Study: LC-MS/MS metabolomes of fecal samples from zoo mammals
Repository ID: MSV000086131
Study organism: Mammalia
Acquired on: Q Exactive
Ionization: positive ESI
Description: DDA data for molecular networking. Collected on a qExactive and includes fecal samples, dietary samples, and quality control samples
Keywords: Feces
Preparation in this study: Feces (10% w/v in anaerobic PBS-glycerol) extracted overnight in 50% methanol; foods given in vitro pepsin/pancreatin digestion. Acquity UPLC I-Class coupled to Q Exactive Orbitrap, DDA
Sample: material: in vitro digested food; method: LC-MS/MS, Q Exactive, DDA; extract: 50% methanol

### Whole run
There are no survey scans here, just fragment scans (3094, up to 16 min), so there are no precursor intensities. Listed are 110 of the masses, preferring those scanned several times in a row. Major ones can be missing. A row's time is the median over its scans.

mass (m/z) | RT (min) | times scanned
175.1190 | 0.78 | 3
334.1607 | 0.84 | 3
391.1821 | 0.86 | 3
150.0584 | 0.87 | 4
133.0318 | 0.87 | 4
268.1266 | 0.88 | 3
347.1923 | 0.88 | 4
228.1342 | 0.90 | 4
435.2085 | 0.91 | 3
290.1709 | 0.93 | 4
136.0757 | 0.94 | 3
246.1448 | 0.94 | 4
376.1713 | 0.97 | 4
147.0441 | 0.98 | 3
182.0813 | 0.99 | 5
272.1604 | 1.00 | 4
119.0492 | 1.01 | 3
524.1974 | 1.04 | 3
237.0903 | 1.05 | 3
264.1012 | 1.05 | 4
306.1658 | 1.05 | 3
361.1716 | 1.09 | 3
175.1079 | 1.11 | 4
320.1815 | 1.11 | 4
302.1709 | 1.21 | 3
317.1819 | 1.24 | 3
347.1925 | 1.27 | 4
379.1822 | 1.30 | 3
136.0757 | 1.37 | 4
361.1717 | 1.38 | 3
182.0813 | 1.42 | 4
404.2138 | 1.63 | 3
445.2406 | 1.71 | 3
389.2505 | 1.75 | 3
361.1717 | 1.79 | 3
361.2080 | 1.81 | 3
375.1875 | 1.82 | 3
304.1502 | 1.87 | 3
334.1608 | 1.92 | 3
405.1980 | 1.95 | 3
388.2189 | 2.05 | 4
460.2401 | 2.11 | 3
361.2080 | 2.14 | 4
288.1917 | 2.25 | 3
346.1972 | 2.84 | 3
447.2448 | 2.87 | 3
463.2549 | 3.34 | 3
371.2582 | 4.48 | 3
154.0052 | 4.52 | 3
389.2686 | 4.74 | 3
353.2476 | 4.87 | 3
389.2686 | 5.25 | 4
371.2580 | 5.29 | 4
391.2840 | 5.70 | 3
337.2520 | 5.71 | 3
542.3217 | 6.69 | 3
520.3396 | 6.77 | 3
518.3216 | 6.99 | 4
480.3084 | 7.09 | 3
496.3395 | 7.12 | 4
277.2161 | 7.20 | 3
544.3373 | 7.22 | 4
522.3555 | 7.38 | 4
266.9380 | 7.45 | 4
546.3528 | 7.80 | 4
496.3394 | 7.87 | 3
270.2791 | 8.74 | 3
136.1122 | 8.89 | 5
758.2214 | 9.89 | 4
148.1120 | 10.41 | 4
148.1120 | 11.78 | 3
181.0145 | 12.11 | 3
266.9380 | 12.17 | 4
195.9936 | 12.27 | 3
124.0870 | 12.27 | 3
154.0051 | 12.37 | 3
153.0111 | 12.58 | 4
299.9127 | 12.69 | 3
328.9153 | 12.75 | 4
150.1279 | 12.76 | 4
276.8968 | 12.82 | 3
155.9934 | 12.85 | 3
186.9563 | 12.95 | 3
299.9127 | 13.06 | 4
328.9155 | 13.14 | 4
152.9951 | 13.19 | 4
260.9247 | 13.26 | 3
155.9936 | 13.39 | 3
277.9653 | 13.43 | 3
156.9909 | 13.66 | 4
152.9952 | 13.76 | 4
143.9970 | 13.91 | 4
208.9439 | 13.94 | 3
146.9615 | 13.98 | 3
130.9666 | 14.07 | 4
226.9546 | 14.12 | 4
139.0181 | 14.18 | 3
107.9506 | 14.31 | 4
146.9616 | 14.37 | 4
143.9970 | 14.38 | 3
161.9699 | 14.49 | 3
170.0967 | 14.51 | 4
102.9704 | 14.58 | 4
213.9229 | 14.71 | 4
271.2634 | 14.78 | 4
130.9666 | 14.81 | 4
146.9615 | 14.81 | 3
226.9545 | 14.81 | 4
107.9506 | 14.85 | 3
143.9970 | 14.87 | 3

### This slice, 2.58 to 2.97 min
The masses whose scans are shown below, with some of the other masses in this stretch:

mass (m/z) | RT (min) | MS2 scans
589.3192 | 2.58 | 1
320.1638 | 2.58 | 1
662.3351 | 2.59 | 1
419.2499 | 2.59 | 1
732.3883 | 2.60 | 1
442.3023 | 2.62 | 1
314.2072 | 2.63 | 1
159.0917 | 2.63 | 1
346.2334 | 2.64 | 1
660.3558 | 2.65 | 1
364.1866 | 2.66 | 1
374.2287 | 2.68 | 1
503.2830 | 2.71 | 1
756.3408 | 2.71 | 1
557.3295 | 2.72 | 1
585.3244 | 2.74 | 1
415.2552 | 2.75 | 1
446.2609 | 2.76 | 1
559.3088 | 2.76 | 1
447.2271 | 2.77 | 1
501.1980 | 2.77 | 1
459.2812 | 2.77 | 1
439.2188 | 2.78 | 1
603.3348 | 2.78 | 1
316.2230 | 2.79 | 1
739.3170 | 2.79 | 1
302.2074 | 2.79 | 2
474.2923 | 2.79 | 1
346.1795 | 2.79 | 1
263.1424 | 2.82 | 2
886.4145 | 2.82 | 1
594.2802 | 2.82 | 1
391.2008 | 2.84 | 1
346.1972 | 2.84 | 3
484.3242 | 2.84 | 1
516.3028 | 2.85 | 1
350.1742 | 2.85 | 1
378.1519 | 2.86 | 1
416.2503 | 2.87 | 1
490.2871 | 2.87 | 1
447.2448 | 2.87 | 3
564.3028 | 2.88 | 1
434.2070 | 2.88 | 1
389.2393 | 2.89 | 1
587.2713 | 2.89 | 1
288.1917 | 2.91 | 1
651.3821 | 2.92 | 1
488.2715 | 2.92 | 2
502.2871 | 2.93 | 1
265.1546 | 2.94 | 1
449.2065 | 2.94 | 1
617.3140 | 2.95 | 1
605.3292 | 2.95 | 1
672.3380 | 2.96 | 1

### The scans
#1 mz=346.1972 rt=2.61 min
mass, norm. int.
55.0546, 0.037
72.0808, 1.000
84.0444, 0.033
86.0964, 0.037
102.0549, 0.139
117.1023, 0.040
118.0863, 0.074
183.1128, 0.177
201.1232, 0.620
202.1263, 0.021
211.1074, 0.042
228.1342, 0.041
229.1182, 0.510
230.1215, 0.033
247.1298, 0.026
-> C15H28N3O6+; most likely C15H27N3O6 as [M+H]+. No structure assigned.
Chance of each structure for C15H27N3O6 [M+H]+: Val-Glu-Val, CC(C)C(N)C(=O)NC(CCC(=O)O)C(=O)NC(C(=O)O)C(C)C, p=0.28 | Glu-Val-Val, CC(C)C(NC(=O)C(NC(=O)C(N)CCC(=O)O)C(C)C)C(=O)O, p=0.10 | other, p=0.62
Peak assignments: 72.0808 C4H10N+ | 102.0549 C4H8NO2+ | 117.1023 C5H13N2O+ | 118.0863 C5H12NO2+ | 183.1128 C9H15N2O2+ loss of C6H13NO4 | 201.1232 C9H17N2O3+ loss of C6H11NO3 | 211.1074 C10H15N2O3+ loss of C5H13NO3 | 228.1342 C10H18N3O3+ loss of C5H10O3 | 229.1182 C10H17N2O4+ loss of C5H11NO2

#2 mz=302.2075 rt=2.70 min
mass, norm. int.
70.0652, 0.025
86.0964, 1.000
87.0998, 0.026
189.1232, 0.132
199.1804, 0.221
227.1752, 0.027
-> C14H28N3O4+; most likely C14H27N3O4 as [M+H]+. No structure assigned.
Peak assignments: 86.0964 C5H12N+ | 189.1232 C8H17N2O3+ loss of C6H11NO | 199.1804 C11H23N2O+ loss of C3H5NO3

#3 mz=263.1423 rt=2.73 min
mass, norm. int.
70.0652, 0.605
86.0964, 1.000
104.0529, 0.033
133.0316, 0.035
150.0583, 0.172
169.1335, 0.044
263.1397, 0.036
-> C11H23N2O3S+; most likely C11H22N2O3S as [M+H]+. No structure assigned. Class: Carboxylic acids and derivatives.
Chance of each structure for C11H22N2O3S [M+H]+: Leu-met, CSCCC(NC(=O)C(N)CC(C)C)C(=O)O, p=0.17 | H-Ile-Met-OH, CCC(C)C(N)C(=O)NC(CCSC)C(=O)O, p=0.07 | other, p=0.76
Peak assignments: 70.0652 C4H8N+ loss of C7H15NO3S | 86.0964 C5H12N+ loss of C6H11NO3S | 150.0583 C5H12NO2S+ loss of C6H11NO | 169.1335 C9H17N2O+ loss of C2H6O2S | 263.1397 C11H23N2O3S+ (precursor)

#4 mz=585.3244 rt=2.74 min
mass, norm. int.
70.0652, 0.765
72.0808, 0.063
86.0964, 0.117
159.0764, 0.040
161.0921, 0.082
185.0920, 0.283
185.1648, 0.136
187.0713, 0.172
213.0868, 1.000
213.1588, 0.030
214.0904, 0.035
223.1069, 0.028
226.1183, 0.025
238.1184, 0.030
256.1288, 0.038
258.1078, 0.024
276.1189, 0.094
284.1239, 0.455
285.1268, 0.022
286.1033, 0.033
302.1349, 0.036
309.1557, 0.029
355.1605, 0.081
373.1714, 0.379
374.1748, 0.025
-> C26H45N6O9+; most likely C26H44N6O9 as [M+H]+. No structure assigned.
Chance of each structure for C26H44N6O9 [M+H]+: CC(C)CC(NC(=O)C(CCC(N)=O)NC(=O)C1CCCN1C(=O)C(N)C(C)C)C(=O)NC(CCC(=O)O)C(=O)O, p=0.08 | CCC(C)C(NC(=O)C(NC(=O)C(CC(=O)O)NC(=O)C1CCCN1C(=O)C(N)CCC(N)=O)C(C)CC)C(=O)O (in silico), p=0.05 | CC(C)CC(NC(=O)CNC(=O)C(CCC(=O)O)NC(=O)C1CCCN1)C(=O)NC(CC(C)C)C(=O)NCC(=O)O, p=0.03 | other, p=0.84
Peak assignments: 70.0652 C4H8N+ | 72.0808 C4H10N+ | 86.0964 C5H12N+ | 159.0764 C6H11N2O3+ | 161.0921 C6H13N2O3+ | 185.0920 C8H13N2O3+ | 185.1648 C10H21N2O+ | 187.0713 C7H11N2O4+ | 213.0868 C9H13N2O4+ | 276.1189 C10H18N3O6+ | 284.1239 C12H18N3O5+ | 355.1605 C15H23N4O6+ | 373.1714 C15H25N4O7+

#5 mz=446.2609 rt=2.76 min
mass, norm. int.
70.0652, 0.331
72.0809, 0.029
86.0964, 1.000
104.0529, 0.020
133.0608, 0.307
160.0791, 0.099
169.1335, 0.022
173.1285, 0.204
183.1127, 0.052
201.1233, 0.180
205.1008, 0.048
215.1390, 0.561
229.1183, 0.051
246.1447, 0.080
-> C19H36N5O7+; most likely C19H35N5O7 as [M+H]+. No structure assigned.
Peak assignments: 70.0652 C4H8N+ | 86.0964 C5H12N+ | 133.0608 C4H9N2O3+ | 173.1285 C8H17N2O2+ | 183.1127 C9H15N2O2+ | 201.1233 C9H17N2O3+ | 205.1008 C16H13+ | 215.1390 C10H19N2O3+ | 229.1183 C10H17N2O4+ | 246.1447 C10H20N3O4+

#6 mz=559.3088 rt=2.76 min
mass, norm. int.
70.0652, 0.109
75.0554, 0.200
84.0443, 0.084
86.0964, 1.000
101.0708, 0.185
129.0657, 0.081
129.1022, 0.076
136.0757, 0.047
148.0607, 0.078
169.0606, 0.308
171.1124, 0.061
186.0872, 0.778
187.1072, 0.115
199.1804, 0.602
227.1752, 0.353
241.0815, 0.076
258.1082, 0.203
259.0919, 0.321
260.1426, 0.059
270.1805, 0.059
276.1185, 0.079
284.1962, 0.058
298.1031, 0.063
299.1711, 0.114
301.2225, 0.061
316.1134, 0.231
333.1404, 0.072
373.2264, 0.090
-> C24H43N6O9+; most likely C24H42N6O9 as [M+H]+. No structure assigned.
Chance of each structure for C24H42N6O9 [M+H]+: CCC(C)C(N)C(=O)NC(CC(C)C)C(=O)NCC(=O)NC(CCC(N)=O)C(=O)NC(CCC(=O)O)C(=O)O (in silico), p=0.09 | CCC(C)C(NC(=O)C(N)CC(C)C)C(=O)NC(C)C(=O)NCC(=O)NCC(=O)NC(CCC(=O)O)C(=O)O, p=0.08 | other, p=0.83
Peak assignments: 70.0652 C4H8N+ | 75.0554 C2H7N2O+ | 84.0443 C4H6NO+ | 86.0964 C5H12N+ | 101.0708 C4H9N2O+ | 129.0657 C5H9N2O2+ | 129.1022 C6H13N2O+ | 136.0757 C8H10NO+ | 148.0607 C5H10NO4+ | 169.0606 C7H9N2O3+ | 171.1124 C8H15N2O2+ | 186.0872 C7H12N3O3+ | 187.1072 C8H15N2O3+ | 199.1804 C11H23N2O+ | 227.1752 C12H23N2O2+ | 241.0815 C10H13N2O5+ | 258.1082 C10H16N3O5+ | 259.0919 C10H15N2O6+ | 260.1426 C19H18N+ | 270.1805 C13H24N3O3+ | 276.1185 C10H18N3O6+ | 284.1962 C14H26N3O3+ | 298.1031 C12H16N3O6+ | 299.1711 C13H23N4O4+ | 301.2225 C14H29N4O3+ | 316.1134 C12H18N3O7+ | 333.1404 C12H21N4O7+

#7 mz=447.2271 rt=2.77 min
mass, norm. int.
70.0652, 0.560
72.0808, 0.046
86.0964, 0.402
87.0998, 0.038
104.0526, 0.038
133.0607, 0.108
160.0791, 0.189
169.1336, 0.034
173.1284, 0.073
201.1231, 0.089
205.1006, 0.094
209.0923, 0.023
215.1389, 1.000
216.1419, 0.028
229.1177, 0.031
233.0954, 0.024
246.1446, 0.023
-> Best ion formula, uncertain: C19H35N4O6S+.
Chance of each structure for C19H34N4O6S [M+H]+: CSCCC(N)C(=O)NC(C(=O)N1CCCC1C(=O)NC(C(=O)O)C(C)C)C(C)O (in silico), p=0.08 | CSCCC(NC(=O)C(N)C(C)O)C(=O)N1CCCC1C(=O)NC(C(=O)O)C(C)C (in silico), p=0.07 | other, p=0.85
Peak assignments: 70.0652 C4H8N+ | 72.0808 C4H10N+ | 86.0964 C5H12N+ | 133.0607 C4H9N2O3+ | 160.0791 C7H14NOS+ | 173.1284 C8H17N2O2+ | 201.1231 C9H17N2O3+ | 215.1389 C10H19N2O3+

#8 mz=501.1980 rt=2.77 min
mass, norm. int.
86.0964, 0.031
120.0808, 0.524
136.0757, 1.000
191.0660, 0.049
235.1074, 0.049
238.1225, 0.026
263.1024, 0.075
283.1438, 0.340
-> C24H29N4O8+; most likely C24H28N4O8 as [M+H]+. No structure assigned. Class: Polypeptides.
Chance of each structure for C24H28N4O8 [M+H]+: NC(Cc1ccc(O)cc1)C(=O)NC(Cc1ccccc1)C(=O)NC(CC(=O)O)C(=O)NCC(=O)O (in silico), p=0.23 | other, p=0.77
Peak assignments: 120.0808 C8H10N+ | 136.0757 C8H10NO+ | 191.0660 C6H11N2O5+ | 235.1074 C12H15N2O3+ | 263.1024 C13H15N2O4+ | 283.1438 C17H19N2O2+

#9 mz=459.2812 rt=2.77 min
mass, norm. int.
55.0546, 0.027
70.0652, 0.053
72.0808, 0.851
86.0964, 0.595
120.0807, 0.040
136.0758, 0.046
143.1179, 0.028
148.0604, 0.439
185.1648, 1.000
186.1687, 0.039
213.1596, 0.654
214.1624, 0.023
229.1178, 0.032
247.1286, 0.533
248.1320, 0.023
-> The ion is C21H39N4O7+. Class: Polypeptides.
Peak assignments: 70.0652 C4H8N+ | 72.0808 C4H10N+ | 86.0964 C5H12N+ | 120.0807 C8H10N+ | 136.0758 C8H10NO+ | 148.0604 C5H10NO4+ | 185.1648 C10H21N2O+ | 213.1596 C11H21N2O2+ | 247.1286 C10H19N2O5+

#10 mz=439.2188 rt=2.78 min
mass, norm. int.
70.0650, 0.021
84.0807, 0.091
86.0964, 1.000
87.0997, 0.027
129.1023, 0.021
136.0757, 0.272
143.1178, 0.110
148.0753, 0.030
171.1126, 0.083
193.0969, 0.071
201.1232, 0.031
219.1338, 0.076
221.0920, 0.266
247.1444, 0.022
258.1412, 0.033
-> C20H31N4O7+; most likely C20H30N4O7 as [M+H]+. No structure assigned.
Peak assignments: 84.0807 C5H10N+ | 86.0964 C5H12N+ | 136.0757 C8H10NO+ | 143.1178 C7H15N2O+ | 171.1126 C8H15N2O2+ | 193.0969 C10H13N2O2+ | 219.1338 C9H19N2O4+ | 221.0920 C11H13N2O3+

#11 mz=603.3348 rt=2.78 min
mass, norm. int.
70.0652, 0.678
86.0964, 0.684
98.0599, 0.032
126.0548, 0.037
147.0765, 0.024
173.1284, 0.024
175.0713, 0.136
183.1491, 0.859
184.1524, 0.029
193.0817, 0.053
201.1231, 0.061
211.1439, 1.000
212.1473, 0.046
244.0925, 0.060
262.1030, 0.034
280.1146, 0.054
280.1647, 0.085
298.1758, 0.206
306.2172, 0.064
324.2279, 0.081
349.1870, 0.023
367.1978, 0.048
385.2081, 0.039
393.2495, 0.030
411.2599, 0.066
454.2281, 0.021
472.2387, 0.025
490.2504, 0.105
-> C26H47N6O10+; most likely C26H46N6O10 as [M+H]+. No structure assigned. Class: Polypeptides.
Peak assignments: 70.0652 C4H8N+ | 86.0964 C5H12N+ | 175.0713 C6H11N2O4+ | 183.1491 C10H19N2O+ | 193.0817 C6H13N2O5+ | 201.1231 C9H17N2O3+ | 211.1439 C11H19N2O2+ | 244.0925 C9H14N3O5+ | 280.1146 C9H18N3O7+ | 280.1647 C14H22N3O3+ | 298.1758 C14H24N3O4+ | 306.2172 C17H28N3O2+ | 324.2279 C17H30N3O3+ | 367.1978 C17H27N4O5+ | 490.2504 C20H36N5O9+ loss of C6H11NO

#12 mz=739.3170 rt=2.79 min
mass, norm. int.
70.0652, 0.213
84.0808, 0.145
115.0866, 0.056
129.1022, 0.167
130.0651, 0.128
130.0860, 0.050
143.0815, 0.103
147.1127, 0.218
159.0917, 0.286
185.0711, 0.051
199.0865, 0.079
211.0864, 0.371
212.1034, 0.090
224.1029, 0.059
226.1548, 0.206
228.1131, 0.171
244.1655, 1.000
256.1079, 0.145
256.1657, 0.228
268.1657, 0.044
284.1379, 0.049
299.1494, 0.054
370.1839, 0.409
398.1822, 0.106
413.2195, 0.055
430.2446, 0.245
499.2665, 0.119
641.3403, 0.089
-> Fragments with one fitting formula: 159.0917 C10H11N2+, 147.1127 C6H15N2O2+, 143.0815 C6H11N2O2+, 130.0860 C6H12NO2+, 130.0651 C9H8N+, 129.1022 C6H13N2O+, 115.0866 C5H11N2O+, 84.0808 C5H10N+, 70.0652 C4H8N+. Possible markers: 159.0917 (tryptophan immonium), 70.0652 (proline immonium).

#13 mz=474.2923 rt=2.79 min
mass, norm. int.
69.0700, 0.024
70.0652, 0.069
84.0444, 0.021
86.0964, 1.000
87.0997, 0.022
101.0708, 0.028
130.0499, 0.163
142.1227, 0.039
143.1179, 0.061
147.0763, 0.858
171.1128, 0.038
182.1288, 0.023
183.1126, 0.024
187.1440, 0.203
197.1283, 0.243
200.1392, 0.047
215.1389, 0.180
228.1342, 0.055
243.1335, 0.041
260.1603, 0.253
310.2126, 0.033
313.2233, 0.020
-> C21H40N5O7+; most likely C21H39N5O7 as [M+H]+. No structure assigned.
Peak assignments: 70.0652 C4H8N+ | 86.0964 C5H12N+ | 130.0499 C5H8NO3+ | 143.1179 C7H15N2O+ | 147.0763 C5H11N2O3+ | 187.1440 C9H19N2O2+ | 197.1283 C10H17N2O2+ | 200.1392 C9H18N3O2+ | 215.1389 C10H19N2O3+ | 228.1342 C10H18N3O3+ | 243.1335 C11H19N2O4+ | 260.1603 C11H22N3O4+

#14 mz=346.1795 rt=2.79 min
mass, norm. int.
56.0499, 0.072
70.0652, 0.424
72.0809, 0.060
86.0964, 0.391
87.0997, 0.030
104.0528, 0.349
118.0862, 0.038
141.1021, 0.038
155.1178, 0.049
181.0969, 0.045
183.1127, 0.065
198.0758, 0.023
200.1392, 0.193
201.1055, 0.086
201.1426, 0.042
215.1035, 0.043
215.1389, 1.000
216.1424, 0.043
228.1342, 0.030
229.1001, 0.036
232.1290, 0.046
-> C15H28N3O4S+; most likely C15H27N3O4S as [M+H]+. No structure assigned.
Chance of each structure for C15H27N3O4S [M+H]+: Met-Pro-Val, CSCCC(N)C(=O)N1CCCC1C(=O)NC(C(=O)O)C(C)C, p=0.32 | other, p=0.68
Peak assignments: 56.0499 C3H6N+ | 70.0652 C4H8N+ | 72.0809 C4H10N+ | 86.0964 C5H12N+ | 104.0528 C4H10NS+ | 155.1178 C8H15N2O+ loss of C7H13NO3S | 181.0969 C9H13N2O2+ loss of C6H15NO2S | 183.1127 C9H15N2O2+ loss of C6H13NO2S | 200.1392 C9H18N3O2+ loss of C6H10O2S | 201.1055 C9H17N2OS+ loss of C6H11NO3 | 215.1035 C9H15N2O4+ loss of C6H13NS | 215.1389 C10H19N2O3+ loss of C5H9NOS | 232.1290 C9H18N3O4+ loss of C6H10S

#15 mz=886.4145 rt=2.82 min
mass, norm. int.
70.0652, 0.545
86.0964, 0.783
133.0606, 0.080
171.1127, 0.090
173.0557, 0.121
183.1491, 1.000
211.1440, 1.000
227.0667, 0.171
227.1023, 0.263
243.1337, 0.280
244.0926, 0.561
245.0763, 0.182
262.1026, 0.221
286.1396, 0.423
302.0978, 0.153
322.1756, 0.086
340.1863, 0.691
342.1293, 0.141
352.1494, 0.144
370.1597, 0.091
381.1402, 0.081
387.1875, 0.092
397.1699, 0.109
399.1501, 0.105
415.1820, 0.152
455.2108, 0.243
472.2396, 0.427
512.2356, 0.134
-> C37H60N9O16+; most likely C37H59N9O16 as [M+H]+. No structure assigned.
Peak assignments: 70.0652 C4H8N+ | 86.0964 C5H12N+ | 133.0606 C4H9N2O3+ | 171.1127 C8H15N2O2+ | 173.0557 C6H9N2O4+ | 183.1491 C10H19N2O+ | 211.1440 C11H19N2O2+ | 227.1023 C10H15N2O4+ | 243.1337 C11H19N2O4+ | 244.0926 C9H14N3O5+ | 245.0763 C9H13N2O6+ | 262.1026 C9H16N3O6+ | 286.1396 C12H20N3O5+ | 302.0978 C11H16N3O7+ | 322.1756 C16H24N3O4+ | 340.1863 C16H26N3O5+ | 342.1293 C14H20N3O7+ | 352.1494 C16H22N3O6+ | 381.1402 C16H21N4O7+

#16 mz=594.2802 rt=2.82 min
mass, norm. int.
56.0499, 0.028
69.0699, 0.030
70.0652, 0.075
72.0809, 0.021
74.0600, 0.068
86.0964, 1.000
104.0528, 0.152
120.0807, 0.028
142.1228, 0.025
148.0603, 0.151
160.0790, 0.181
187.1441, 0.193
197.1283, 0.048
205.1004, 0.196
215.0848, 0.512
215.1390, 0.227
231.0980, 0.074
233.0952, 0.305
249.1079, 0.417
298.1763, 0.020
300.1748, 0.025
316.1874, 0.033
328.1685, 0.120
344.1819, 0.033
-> Fragments with one fitting formula: 148.0603 C5H10NO4+, 86.0964 C5H12N+, 74.0600 C3H8NO+, 70.0652 C4H8N+. Possible markers: 86.0964 (leucine or isoleucine immonium).

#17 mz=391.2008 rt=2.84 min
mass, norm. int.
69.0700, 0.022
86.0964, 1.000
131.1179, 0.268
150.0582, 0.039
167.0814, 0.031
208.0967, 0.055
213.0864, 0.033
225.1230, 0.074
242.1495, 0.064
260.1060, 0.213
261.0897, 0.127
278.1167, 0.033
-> [M+H]+ of C16H30N4O5S; a weak lead is Leu-Gln-Met, CSCCC(NC(=O)C(CCC(N)=O)NC(=O)C(N)CC(C)C)C(=O)O or something close to it. Class: Polypeptides.
Chance of each structure for C16H30N4O5S [M+H]+: Leu-Gln-Met, CSCCC(NC(=O)C(CCC(N)=O)NC(=O)C(N)CC(C)C)C(=O)O, p=0.18 | Ile-Gln-Met, CCC(C)C(N)C(=O)NC(CCC(N)=O)C(=O)NC(CCSC)C(=O)O, p=0.05 | other, p=0.77
Peak assignments: 86.0964 C5H12N+ | 131.1179 C6H15N2O+ | 208.0967 C11H14NO3+ | 225.1230 C11H17N2O3+ loss of C5H14N2O2S | 242.1495 C11H20N3O3+ loss of C5H11NO2S | 260.1060 C10H18N3O3S+ loss of C6H13NO2 | 261.0897 C10H17N2O4S+ loss of C6H14N2O

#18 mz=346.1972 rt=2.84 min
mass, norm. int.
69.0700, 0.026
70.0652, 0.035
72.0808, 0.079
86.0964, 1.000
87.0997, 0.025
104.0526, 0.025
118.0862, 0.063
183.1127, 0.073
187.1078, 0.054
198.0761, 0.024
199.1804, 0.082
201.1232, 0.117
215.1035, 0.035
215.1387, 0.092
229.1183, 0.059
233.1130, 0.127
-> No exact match. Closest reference: gamma-Glutamyl-2-aminobutyric acid, CCC(NC(=O)CCC(N)C(=O)O)C(=O)O ([M+H]+ 233.1132), shifted by +113.0841 (+C6H11NO). Ion C15H28N3O6+, neutral C15H27N3O6. The scaffold is a hypothesis.
Peak assignments: 69.0700 C5H9+ | 72.0808 C4H10N+ | 86.0964 C5H12N+ | 118.0862 C5H12NO2+ | 183.1127 C9H15N2O2+ loss of C6H13NO4 | 187.1078 C8H15N2O3+ loss of C7H13NO3 | 199.1804 C11H23N2O+ loss of C4H5NO5 | 215.1387 C10H19N2O3+ loss of C5H9NO3 | 233.1130 C9H17N2O5+ loss of C6H11NO

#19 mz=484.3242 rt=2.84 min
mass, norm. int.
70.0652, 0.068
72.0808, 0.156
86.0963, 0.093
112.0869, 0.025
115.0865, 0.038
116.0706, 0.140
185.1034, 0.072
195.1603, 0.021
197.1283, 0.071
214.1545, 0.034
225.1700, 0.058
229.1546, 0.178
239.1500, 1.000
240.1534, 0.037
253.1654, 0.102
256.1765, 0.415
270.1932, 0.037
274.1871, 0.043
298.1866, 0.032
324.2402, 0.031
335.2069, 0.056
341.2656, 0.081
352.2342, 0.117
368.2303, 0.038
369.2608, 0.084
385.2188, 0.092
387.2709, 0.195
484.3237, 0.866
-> Best ion formula, uncertain: C22H42N7O5+.
Chance of each structure for C22H41N7O5 [M+H]+: CCC(C)C(NC(=O)C(CCCNC(=N)N)NC(=O)C(N)C(C)C)C(=O)N1CCCC1C(=O)O (in silico), p=0.05 | CC(C)CC(NC(=O)C(CCCNC(=N)N)NC(=O)C(N)C(C)C)C(=O)N1CCCC1C(=O)O (in silico), p=0.03 | CCCC(NC(=O)C(N)CCCNC(=N)N)C(=O)NC(CC(C)C)C(=O)N1CCCC1C(=O)O (in silico), p=0.03 | other, p=0.89
Peak assignments: 70.0652 C4H8N+ | 72.0808 C4H10N+ | 86.0963 C5H12N+ | 116.0706 C5H10NO2+ | 185.1034 C7H13N4O2+ | 197.1283 C10H17N2O2+ | 225.1700 C11H21N4O+ | 229.1546 C11H21N2O3+ | 239.1500 C11H19N4O2+ | 253.1654 C12H21N4O2+ | 256.1765 C11H22N5O2+ | 274.1871 C11H24N5O3+ | 335.2069 C17H27N4O3+ loss of C5H15N3O2 | 341.2656 C16H33N6O2+ loss of C6H9NO3 | 352.2342 C17H30N5O3+ loss of C5H12N2O2 | 369.2608 C17H33N6O3+ loss of C5H9NO2 | 385.2188 C16H29N6O5+ loss of C6H13N | 387.2709 C17H35N6O4+ loss of C5H7NO | 484.3237 C22H42N7O5+ (precursor)

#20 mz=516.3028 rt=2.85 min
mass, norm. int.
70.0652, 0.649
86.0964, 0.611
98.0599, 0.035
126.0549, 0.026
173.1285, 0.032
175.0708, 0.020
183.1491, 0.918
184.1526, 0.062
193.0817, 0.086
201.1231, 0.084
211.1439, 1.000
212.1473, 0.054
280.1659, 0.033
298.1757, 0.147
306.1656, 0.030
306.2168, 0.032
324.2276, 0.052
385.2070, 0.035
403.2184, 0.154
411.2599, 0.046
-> C23H42N5O8+; most likely C23H41N5O8 as [M+H]+. No structure assigned.
Peak assignments: 70.0652 C4H8N+ | 86.0964 C5H12N+ | 183.1491 C10H19N2O+ | 193.0817 C6H13N2O5+ | 201.1231 C9H17N2O3+ | 211.1439 C11H19N2O2+ | 298.1757 C14H24N3O4+ | 324.2276 C17H30N3O3+ loss of C6H12N2O5 | 403.2184 C17H31N4O7+ loss of C6H11NO | 411.2599 C20H35N4O5+ loss of C3H7NO3

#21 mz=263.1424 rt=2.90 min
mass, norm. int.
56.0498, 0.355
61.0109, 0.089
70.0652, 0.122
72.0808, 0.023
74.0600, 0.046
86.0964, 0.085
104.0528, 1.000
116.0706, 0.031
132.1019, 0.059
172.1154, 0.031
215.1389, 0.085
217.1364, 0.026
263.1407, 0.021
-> The ion is C11H23N2O3S+. Class: Carboxylic acids and derivatives.
Peak assignments: 56.0498 C3H6N+ | 61.0109 C2H5S+ | 70.0652 C4H8N+ loss of C7H15NO3S | 74.0600 C3H8NO+ loss of C8H15NO2S | 86.0964 C5H12N+ loss of C6H11NO3S | 104.0528 C4H10NS+ loss of C7H13NO3 | 132.1019 C6H14NO2+ loss of C5H9NOS | 215.1389 C10H19N2O3+ loss of CH4S | 263.1407 C11H23N2O3S+ (precursor)

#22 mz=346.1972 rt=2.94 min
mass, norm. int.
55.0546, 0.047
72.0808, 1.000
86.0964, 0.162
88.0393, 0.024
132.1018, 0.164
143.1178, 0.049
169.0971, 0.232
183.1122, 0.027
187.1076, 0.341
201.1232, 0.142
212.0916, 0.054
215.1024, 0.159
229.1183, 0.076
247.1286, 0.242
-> C15H28N3O6+; most likely C15H27N3O6 as [M+H]+. No structure assigned. Class: Polypeptides.
Chance of each structure for C15H27N3O6 [M+H]+: Val-Asp-Ile, CCC(C)C(NC(=O)C(CC(=O)O)NC(=O)C(N)C(C)C)C(=O)O, p=0.09 | Val-Asp-Leu, CC(C)CC(NC(=O)C(CC(=O)O)NC(=O)C(N)C(C)C)C(=O)O, p=0.07 | other, p=0.84
Peak assignments: 55.0546 C4H7+ | 72.0808 C4H10N+ | 86.0964 C5H12N+ | 132.1018 C6H14NO2+ | 143.1178 C7H15N2O+ | 169.0971 C8H13N2O2+ loss of C7H15NO4 | 187.1076 C8H15N2O3+ loss of C7H13NO3 | 201.1232 C9H17N2O3+ loss of C6H11NO3 | 212.0916 C10H14NO4+ loss of C5H14N2O2 | 215.1024 C9H15N2O4+ loss of C6H13NO2 | 229.1183 C10H17N2O4+ loss of C5H11NO2 | 247.1286 C10H19N2O5+ loss of C5H9NO

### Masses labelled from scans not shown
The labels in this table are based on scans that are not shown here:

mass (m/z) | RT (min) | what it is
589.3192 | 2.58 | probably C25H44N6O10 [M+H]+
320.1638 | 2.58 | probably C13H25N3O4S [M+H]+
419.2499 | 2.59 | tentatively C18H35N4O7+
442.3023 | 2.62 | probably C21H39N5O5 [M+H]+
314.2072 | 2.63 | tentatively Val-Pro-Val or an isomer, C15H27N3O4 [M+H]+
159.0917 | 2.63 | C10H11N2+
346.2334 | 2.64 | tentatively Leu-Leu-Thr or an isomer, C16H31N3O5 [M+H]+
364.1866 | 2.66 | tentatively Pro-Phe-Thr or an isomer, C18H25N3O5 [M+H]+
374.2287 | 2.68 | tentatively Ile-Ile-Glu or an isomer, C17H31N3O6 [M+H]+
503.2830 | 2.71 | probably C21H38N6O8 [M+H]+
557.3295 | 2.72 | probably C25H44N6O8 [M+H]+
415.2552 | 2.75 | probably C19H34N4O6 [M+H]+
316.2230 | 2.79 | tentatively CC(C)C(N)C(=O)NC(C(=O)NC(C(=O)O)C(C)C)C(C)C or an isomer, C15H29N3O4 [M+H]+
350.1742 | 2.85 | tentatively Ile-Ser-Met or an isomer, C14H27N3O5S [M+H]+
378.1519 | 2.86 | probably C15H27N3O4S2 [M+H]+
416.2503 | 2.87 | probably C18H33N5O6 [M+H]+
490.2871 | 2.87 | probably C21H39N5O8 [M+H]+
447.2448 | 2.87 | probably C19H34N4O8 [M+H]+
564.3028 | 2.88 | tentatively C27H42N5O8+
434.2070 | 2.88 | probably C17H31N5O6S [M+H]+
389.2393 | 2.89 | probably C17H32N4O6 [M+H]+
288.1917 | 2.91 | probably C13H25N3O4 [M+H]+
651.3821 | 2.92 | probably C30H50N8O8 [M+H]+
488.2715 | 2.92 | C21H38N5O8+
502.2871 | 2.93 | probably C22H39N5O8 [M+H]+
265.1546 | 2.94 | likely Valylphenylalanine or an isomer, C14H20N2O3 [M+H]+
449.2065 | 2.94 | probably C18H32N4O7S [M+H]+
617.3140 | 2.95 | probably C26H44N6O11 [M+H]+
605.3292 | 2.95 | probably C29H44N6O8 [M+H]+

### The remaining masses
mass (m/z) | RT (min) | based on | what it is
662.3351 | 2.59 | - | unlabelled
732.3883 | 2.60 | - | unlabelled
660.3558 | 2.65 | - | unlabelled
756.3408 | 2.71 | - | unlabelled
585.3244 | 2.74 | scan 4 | probably C26H44N6O9 [M+H]+
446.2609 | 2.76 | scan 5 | probably C19H35N5O7 [M+H]+
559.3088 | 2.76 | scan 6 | probably C24H42N6O9 [M+H]+
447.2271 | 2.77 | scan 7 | tentatively C19H35N4O6S+
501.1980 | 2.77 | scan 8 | probably C24H28N4O8 [M+H]+
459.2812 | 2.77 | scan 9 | C21H39N4O7+
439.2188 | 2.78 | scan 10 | probably C20H30N4O7 [M+H]+
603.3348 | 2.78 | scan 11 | probably C26H46N6O10 [M+H]+
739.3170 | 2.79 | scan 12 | unlabelled
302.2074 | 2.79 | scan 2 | probably C14H27N3O4 [M+H]+
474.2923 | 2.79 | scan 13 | probably C21H39N5O7 [M+H]+
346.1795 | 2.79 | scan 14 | probably C15H27N3O4S [M+H]+
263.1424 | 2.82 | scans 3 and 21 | probably C11H22N2O3S [M+H]+
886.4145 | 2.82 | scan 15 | probably C37H59N9O16 [M+H]+
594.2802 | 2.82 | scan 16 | unlabelled
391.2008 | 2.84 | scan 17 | tentatively Leu-Gln-Met or an isomer, C16H30N4O5S [M+H]+
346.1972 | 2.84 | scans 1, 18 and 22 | probably C15H27N3O6 [M+H]+
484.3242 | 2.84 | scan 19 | tentatively C22H42N7O5+
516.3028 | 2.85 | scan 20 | probably C23H41N5O8 [M+H]+
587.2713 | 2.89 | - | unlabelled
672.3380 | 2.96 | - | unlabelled